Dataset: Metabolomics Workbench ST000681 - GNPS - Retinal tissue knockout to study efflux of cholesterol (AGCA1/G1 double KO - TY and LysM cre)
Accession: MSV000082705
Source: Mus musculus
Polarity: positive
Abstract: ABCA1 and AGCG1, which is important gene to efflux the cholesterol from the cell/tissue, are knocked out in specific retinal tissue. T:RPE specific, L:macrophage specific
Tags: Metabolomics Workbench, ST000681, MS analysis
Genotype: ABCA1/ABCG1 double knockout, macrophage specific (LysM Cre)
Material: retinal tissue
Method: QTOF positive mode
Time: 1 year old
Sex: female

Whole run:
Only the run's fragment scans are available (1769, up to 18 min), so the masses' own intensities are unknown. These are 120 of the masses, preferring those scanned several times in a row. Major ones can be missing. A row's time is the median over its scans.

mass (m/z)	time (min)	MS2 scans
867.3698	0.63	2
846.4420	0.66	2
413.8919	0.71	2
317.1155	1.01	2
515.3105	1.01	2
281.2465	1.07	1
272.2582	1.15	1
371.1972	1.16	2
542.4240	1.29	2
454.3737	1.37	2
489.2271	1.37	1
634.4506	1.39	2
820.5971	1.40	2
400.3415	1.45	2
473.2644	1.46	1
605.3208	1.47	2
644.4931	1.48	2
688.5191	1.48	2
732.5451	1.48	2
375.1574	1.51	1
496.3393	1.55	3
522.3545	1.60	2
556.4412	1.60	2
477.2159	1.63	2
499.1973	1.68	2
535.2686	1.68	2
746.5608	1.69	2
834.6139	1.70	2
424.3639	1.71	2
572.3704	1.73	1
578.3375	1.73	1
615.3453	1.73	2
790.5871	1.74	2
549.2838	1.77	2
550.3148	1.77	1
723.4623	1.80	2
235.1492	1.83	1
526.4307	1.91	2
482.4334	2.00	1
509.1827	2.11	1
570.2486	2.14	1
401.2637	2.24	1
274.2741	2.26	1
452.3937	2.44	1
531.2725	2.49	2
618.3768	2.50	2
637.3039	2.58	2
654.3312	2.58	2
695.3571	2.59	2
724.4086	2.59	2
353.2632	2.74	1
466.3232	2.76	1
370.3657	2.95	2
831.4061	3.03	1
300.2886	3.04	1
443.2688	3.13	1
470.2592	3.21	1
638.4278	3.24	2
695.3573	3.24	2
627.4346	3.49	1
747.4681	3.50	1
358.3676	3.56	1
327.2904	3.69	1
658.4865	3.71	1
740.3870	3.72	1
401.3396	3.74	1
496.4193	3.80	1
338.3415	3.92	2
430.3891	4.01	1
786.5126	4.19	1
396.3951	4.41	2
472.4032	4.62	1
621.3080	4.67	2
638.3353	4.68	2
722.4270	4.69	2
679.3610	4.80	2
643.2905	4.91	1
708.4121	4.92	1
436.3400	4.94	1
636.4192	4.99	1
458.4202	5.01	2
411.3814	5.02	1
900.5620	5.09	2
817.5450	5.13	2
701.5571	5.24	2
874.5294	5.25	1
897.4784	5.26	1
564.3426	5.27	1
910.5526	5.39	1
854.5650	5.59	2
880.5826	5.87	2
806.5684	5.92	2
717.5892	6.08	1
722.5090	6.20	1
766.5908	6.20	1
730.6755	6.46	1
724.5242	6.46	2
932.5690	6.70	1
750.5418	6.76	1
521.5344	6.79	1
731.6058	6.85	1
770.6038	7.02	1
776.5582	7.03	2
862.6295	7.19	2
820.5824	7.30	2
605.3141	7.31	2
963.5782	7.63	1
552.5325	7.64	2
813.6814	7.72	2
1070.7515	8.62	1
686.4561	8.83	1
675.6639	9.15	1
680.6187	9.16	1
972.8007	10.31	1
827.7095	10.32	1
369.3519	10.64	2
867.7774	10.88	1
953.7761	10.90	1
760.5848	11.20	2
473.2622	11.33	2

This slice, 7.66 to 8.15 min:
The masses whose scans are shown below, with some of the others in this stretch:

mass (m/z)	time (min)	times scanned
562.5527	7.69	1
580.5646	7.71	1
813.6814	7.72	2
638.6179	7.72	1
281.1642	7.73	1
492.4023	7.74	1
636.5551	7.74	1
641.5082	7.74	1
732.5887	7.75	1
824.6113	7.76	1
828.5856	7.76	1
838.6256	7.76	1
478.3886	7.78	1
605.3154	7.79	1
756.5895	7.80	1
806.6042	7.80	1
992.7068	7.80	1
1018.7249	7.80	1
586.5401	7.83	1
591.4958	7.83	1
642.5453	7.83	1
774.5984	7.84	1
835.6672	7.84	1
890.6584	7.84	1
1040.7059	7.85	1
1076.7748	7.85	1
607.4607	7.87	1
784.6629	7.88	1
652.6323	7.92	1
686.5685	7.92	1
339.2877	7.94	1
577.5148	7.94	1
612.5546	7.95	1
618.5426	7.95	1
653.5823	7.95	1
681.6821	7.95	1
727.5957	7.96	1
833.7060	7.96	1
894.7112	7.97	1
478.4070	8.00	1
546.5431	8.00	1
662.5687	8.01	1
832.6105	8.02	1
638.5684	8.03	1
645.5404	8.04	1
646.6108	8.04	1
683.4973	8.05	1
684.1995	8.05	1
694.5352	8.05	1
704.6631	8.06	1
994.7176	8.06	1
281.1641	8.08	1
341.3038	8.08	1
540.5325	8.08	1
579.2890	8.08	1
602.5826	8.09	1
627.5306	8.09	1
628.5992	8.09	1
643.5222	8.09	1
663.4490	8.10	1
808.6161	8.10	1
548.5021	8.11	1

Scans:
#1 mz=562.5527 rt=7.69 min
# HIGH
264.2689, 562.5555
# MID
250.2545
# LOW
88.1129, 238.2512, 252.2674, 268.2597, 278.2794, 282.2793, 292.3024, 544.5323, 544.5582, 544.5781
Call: Ion formula C37H72NO2+; adduct and structure open. Confidence 1.00.
Assigned peaks: 250.2545 C17H32N+; 264.2689 C18H34N+; 282.2793 C18H36NO+; 292.3024 C20H38N+; 562.5555 C37H72NO2+ precursor

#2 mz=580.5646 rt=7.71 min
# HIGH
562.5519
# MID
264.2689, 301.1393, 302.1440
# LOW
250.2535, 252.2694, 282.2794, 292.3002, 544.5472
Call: Fragments are those of a ceramide. Mass fits Cer 18:1;O2/19:0, C37H73NO3, as [M+H]+. Double-bond positions are not determined.
Assigned peaks: 250.2535 C17H32N+; 264.2689 C18H34N+; 282.2794 C18H36NO+; 292.3002 C20H38N+; 544.5472 C37H70NO+

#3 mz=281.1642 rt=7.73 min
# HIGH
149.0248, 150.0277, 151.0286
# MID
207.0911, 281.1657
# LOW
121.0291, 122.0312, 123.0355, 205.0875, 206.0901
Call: Best ion formula, uncertain: C16H23O4+. What was isolated is the M+2 isotope of that ion.

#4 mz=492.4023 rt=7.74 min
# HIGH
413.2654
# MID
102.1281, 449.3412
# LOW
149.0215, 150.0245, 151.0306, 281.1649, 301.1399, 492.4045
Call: Best ion formula, uncertain: C30H54NO4+. This scan alone may not settle the call. Some main peaks are unassigned, so the spectrum may be mixed.

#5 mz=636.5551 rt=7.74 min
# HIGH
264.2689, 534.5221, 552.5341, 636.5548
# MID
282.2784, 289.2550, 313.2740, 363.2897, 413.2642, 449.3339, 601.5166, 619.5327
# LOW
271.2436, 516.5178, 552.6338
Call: Ion formula C39H74NO5+; adduct and structure open. Confidence 0.99.
Assigned peaks: 264.2689 C18H34N+; 282.2784 C18H36NO+; 289.2550 C20H33O+; 313.2740 C19H37O3+; 363.2897 C23H39O3+; 552.5341 C35H70NO3+; 619.5327 C39H71O5+; 636.5548 C39H74NO5+ precursor

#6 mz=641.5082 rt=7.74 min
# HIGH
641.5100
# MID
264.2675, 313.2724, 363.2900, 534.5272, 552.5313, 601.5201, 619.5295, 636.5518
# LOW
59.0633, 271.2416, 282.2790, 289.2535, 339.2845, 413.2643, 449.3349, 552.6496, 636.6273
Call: Best ion formula, uncertain: C39H70NaO5+.

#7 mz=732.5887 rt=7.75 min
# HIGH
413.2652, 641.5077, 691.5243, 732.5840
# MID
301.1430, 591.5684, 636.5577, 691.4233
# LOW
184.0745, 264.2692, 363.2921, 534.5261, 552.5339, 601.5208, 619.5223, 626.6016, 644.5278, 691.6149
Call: Best ion formula, uncertain: C41H83NO7P+.

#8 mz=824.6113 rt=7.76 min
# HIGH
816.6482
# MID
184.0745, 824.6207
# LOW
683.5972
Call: Best ion formula, uncertain: C47H87NO8P+. Some main peaks are unassigned, so the spectrum may be mixed.

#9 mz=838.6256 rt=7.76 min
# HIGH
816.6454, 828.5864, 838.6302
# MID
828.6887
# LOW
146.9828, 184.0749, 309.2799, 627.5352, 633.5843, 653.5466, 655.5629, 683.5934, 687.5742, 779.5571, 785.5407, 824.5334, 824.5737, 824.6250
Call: Best ion formula, uncertain: C46H90NNaO8P+. Some main peaks are unassigned, so the spectrum may be mixed.

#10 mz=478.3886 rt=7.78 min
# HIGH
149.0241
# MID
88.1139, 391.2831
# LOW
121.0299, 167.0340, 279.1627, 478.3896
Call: Best ion formula, uncertain: C29H52NO4+. This spectrum alone may not be enough to confirm it. Confidence 0.60.
Assigned peaks: 149.0241 C8H5O3+; 167.0340 C8H7O4+; 391.2831 C24H39O4+; 478.3896 C29H52NO4+ precursor

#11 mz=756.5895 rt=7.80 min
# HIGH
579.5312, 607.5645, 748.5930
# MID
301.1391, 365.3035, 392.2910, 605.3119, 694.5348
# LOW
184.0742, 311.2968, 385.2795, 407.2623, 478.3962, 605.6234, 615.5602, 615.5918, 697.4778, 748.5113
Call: Best ion formula, uncertain: C43H83NO7P+. This scan alone may not settle the call. Confidence 0.73.
Assigned peaks: 184.0742 C5H15NO4P+; 392.2910 C24H40O4+•; 607.5645 C39H75O4+; 694.5348 C41H75O6P+•

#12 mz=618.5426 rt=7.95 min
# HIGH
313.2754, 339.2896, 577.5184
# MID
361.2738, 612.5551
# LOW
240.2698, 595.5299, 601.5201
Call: Likely inorganic or metal-containing ion. This scan alone may not settle the call. Confidence 0.73.

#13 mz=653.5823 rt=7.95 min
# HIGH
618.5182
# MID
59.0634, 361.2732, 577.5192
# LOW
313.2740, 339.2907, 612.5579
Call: Best ion formula, uncertain: C39H77N2O5+. Another ion of the same compound would help confirm this. Some main peaks are unassigned, so the spectrum may be mixed.

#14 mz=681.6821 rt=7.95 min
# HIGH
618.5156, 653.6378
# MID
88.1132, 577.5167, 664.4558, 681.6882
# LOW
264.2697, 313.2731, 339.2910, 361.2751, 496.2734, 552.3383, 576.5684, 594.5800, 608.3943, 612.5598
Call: Likely inorganic or metal-containing ion. This scan alone may not settle the call. Confidence 0.74.

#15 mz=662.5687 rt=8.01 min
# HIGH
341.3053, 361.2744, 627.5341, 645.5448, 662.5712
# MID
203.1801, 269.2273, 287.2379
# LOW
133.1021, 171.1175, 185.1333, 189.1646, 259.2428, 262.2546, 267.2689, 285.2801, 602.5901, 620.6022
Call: [M+NH4]+ of DG 18:0_20:4, C41H72O5 (rule-based lipid annotation).
Assigned peaks: 189.1646 C14H21+; 203.1801 C15H23+; 269.2273 C20H29+; 287.2379 C20H31O+; 341.3053 C21H41O3+; 361.2744 C23H37O3+; 627.5341 C41H71O4+; 645.5448 C41H73O5+; 662.5712 C41H76NO5+ precursor

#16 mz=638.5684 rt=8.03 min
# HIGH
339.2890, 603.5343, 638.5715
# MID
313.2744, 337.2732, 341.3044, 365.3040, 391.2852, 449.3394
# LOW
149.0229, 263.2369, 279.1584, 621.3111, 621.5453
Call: diacylglycerol; DG 36:2; C39H72O5; [M+NH4]+.
Assigned peaks: 149.0229 C8H5O3+; 313.2744 C19H37O3+; 337.2732 C21H37O3+; 339.2890 C21H39O3+; 341.3044 C21H41O3+; 365.3040 C23H41O3+; 603.5343 C39H71O4+; 621.5453 C39H73O5+; 638.5715 C39H76NO5+ precursor

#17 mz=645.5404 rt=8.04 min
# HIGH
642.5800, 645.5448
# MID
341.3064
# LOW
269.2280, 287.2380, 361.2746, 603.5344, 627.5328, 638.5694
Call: Appears at about the same time as scan 15, and the two masses fit one molecule, C41H72O5, as [M+NH4]+ there and [M+H]+ here. So this ion is probably C41H73O5+.

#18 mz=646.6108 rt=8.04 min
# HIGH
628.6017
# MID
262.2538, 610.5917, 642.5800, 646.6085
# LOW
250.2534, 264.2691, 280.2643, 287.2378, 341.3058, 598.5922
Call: C42H80NO3+; most likely C42H79NO3 as [M+H]+. No structure assigned. Confidence 0.98.
Assigned peaks: 262.2538 C18H32N+; 264.2691 C18H34N+; 280.2643 C18H34NO+; 341.3058 C21H41O3+; 610.5917 C42H76NO+; 628.6017 C42H78NO2+; 646.6085 C42H80NO3+ precursor

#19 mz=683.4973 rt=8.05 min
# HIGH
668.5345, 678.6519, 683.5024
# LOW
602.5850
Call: Appears at about the same time as scan 15, and the two masses fit one molecule, C41H72O5, as [M+NH4]+ there and [M+K]+ here. That would make the ion C41H72KO5+.

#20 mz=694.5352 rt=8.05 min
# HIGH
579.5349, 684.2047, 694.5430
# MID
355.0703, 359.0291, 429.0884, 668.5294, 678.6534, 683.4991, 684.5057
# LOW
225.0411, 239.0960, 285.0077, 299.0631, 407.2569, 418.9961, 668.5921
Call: Ion formula C37H77NO8P+; adduct and structure open. Some main peaks are unassigned, so the spectrum may be mixed.

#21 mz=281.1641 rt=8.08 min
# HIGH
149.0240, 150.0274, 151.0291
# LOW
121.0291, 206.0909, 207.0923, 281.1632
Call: Best ion formula, uncertain: C16H23O4+. What was isolated is the M+2 isotope of that ion. Confidence 0.68.

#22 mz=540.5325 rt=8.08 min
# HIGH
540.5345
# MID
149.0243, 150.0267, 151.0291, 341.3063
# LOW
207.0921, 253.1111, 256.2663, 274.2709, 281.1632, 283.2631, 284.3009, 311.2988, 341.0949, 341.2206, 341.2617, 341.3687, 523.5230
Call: Best ion formula, uncertain: C34H70NO3+. This scan alone may not settle the call.

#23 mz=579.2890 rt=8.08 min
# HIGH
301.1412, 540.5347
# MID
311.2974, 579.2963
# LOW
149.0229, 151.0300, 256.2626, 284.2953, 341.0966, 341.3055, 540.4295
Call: Ion formula C32H44NaO8+; adduct and structure open. This scan alone may not settle the call. Confidence 0.96.
Assigned peaks: 301.1412 C16H22NaO4+; 311.2974 C20H39O2+; 579.2963 C32H44NaO8+ precursor

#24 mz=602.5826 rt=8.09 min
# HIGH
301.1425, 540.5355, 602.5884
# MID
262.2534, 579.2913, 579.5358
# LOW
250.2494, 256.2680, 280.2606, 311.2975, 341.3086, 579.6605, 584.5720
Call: Best ion formula, uncertain: C40H76NO2+. This scan alone may not settle the call. Some main peaks are unassigned, so the spectrum may be mixed.

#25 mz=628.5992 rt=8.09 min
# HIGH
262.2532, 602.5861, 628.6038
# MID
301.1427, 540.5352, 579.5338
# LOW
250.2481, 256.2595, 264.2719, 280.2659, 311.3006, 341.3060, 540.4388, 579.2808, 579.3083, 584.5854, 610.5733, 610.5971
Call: C42H78NO2+; most likely C42H79NO3 as [M+H-H2O]+. No structure assigned. This scan alone may not settle the call. Confidence 0.81.
Assigned peaks: 262.2532 C18H32N+; 280.2659 C18H34NO+; 602.5861 C40H76NO2+; 628.6038 C42H78NO2+ precursor

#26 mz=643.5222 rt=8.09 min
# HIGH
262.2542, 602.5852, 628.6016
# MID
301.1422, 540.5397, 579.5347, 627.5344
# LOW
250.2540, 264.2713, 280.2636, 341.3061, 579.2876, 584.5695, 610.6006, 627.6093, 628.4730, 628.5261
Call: Appears at about the same time as scan 16, and together they fit one molecule, C39H72O5, as [M+NH4]+ there and [M+Na]+ here. So this ion is probably C39H72NaO5+.

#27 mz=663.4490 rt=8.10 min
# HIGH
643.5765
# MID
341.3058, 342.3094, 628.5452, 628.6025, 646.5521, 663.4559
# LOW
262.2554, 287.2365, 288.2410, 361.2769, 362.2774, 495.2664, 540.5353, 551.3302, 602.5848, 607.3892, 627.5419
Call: Best ion formula, uncertain: C42H64O4P+. This scan alone may not settle the call. Some main peaks are unassigned, so the spectrum may be mixed.

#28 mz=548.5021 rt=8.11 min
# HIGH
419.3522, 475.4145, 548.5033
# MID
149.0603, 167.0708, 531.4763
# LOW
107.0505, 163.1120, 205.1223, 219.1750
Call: Ion formula C35H66NO3+; adduct and structure open. Confidence 1.00.
Assigned peaks: 107.0505 C7H7O+; 149.0603 C9H9O2+; 163.1120 C11H15O+; 167.0708 C9H11O3+; 419.3522 C27H47O3+; 475.4145 C31H55O3+; 531.4763 C35H63O3+; 548.5033 C35H66NO3+ precursor

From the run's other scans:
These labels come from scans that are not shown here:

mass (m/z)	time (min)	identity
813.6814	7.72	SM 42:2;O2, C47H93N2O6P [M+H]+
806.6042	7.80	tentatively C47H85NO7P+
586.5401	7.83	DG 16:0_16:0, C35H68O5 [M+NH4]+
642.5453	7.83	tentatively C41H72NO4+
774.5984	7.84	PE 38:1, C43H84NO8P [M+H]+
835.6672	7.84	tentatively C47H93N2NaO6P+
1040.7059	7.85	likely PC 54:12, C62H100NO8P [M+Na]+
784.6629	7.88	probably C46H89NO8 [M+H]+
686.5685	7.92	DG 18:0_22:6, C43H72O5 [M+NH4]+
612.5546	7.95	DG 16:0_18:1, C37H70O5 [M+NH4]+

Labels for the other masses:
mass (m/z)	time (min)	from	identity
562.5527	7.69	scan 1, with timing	probably [M+H-H2O]+ of the molecule that gives 580.5646 (Cer 18:1;O2/19:0)
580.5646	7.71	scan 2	Cer 18:1;O2/19:0, C37H73NO3 [M+H]+
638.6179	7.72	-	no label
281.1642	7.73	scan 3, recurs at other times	perhaps an isotope peak of C16H23O4+ (perhaps background, or a peak's tail)
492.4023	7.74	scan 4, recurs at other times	tentatively C30H54NO4+ (the spectrum may be mixed) (perhaps background, or a peak's tail)
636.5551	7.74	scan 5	C39H74NO5+
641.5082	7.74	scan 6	tentatively C39H70NaO5+
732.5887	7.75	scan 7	tentatively C41H83NO7P+
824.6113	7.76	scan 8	tentatively C47H87NO8P+ (the spectrum may be mixed)
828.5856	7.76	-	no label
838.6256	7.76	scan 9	tentatively C46H90NNaO8P+ (the spectrum may be mixed)
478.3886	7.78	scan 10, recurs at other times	tentatively C29H52NO4+ (perhaps background, or a peak's tail)
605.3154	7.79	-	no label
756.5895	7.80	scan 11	tentatively C43H83NO7P+
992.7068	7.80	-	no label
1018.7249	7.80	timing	probably [M+H]+ of the molecule that gives 1040.7059 (likely PC 54:12)
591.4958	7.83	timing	probably [M+Na]+ of the molecule that gives 586.5401 (DG 16:0_16:0)
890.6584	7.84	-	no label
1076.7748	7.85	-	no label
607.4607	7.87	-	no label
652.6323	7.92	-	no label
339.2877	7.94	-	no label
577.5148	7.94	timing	probably [M+H-H2O]+ of the molecule that gives 612.5546 (DG 16:0_18:1)
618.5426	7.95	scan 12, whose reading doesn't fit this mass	no label
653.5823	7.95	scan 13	tentatively C39H77N2O5+ (the spectrum may be mixed)
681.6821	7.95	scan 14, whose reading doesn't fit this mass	no label
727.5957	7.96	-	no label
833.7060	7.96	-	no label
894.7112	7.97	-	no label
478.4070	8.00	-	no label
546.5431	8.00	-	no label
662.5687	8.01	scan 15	DG 18:0_20:4, C41H72O5 [M+NH4]+
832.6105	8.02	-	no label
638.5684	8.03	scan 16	DG 36:2, C39H72O5 [M+NH4]+
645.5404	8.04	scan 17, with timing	probably [M+H]+ of the molecule that gives 662.5687 (DG 18:0_20:4)
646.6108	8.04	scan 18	probably C42H79NO3 [M+H]+
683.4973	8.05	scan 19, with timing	probably [M+K]+ of the molecule that gives 662.5687 (DG 18:0_20:4)
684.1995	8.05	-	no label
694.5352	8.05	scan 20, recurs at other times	probably C37H77NO8P+ (the spectrum may be mixed) (perhaps background, or a peak's tail)
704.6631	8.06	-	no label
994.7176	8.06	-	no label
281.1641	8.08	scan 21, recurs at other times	perhaps an isotope peak of C16H23O4+ (perhaps background, or a peak's tail)
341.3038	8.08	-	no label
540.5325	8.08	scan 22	tentatively C34H70NO3+
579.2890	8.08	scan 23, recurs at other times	probably C32H44NaO8+ (perhaps background, or a peak's tail)
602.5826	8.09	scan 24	tentatively C40H76NO2+ (the spectrum may be mixed)
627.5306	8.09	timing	probably [M+H-H2O]+ of the molecule that gives 662.5687 (DG 18:0_20:4)
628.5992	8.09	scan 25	probably C42H79NO3 [M+H-H2O]+
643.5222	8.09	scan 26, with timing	probably [M+Na]+ of the molecule that gives 638.5684 (DG 36:2)
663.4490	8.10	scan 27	tentatively C42H64O4P+ (the spectrum may be mixed)
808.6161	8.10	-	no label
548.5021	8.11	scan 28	C35H66NO3+

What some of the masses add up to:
- At 7.71 min, 2 masses probably come from one molecule, Cer 18:1;O2/19:0 (C37H73NO3): 580.5646 [M+H]+ and 562.5527 [M+H-H2O]+.
- At 7.83 min, 2 masses probably come from one molecule, DG 16:0_16:0 (C35H68O5): 586.5401 [M+NH4]+ and 591.4958 [M+Na]+.
- At 7.85 min, 2 masses probably come from one molecule, likely PC 54:12 (C62H100NO8P): 1040.7059 [M+Na]+ and 1018.7249 [M+H]+.
- At 7.95 min, 2 masses probably come from one molecule, DG 16:0_18:1 (C37H70O5): 612.5546 [M+NH4]+ and 577.5148 [M+H-H2O]+.
- At 8.01 min, 4 masses probably come from one molecule, DG 18:0_20:4 (C41H72O5): 662.5687 [M+NH4]+, 645.5404 [M+H]+, 683.4973 [M+K]+ and 627.5306 [M+H-H2O]+.
- At 8.03 min, 2 masses probably come from one molecule, DG 36:2 (C39H72O5): 638.5684 [M+NH4]+ and 643.5222 [M+Na]+.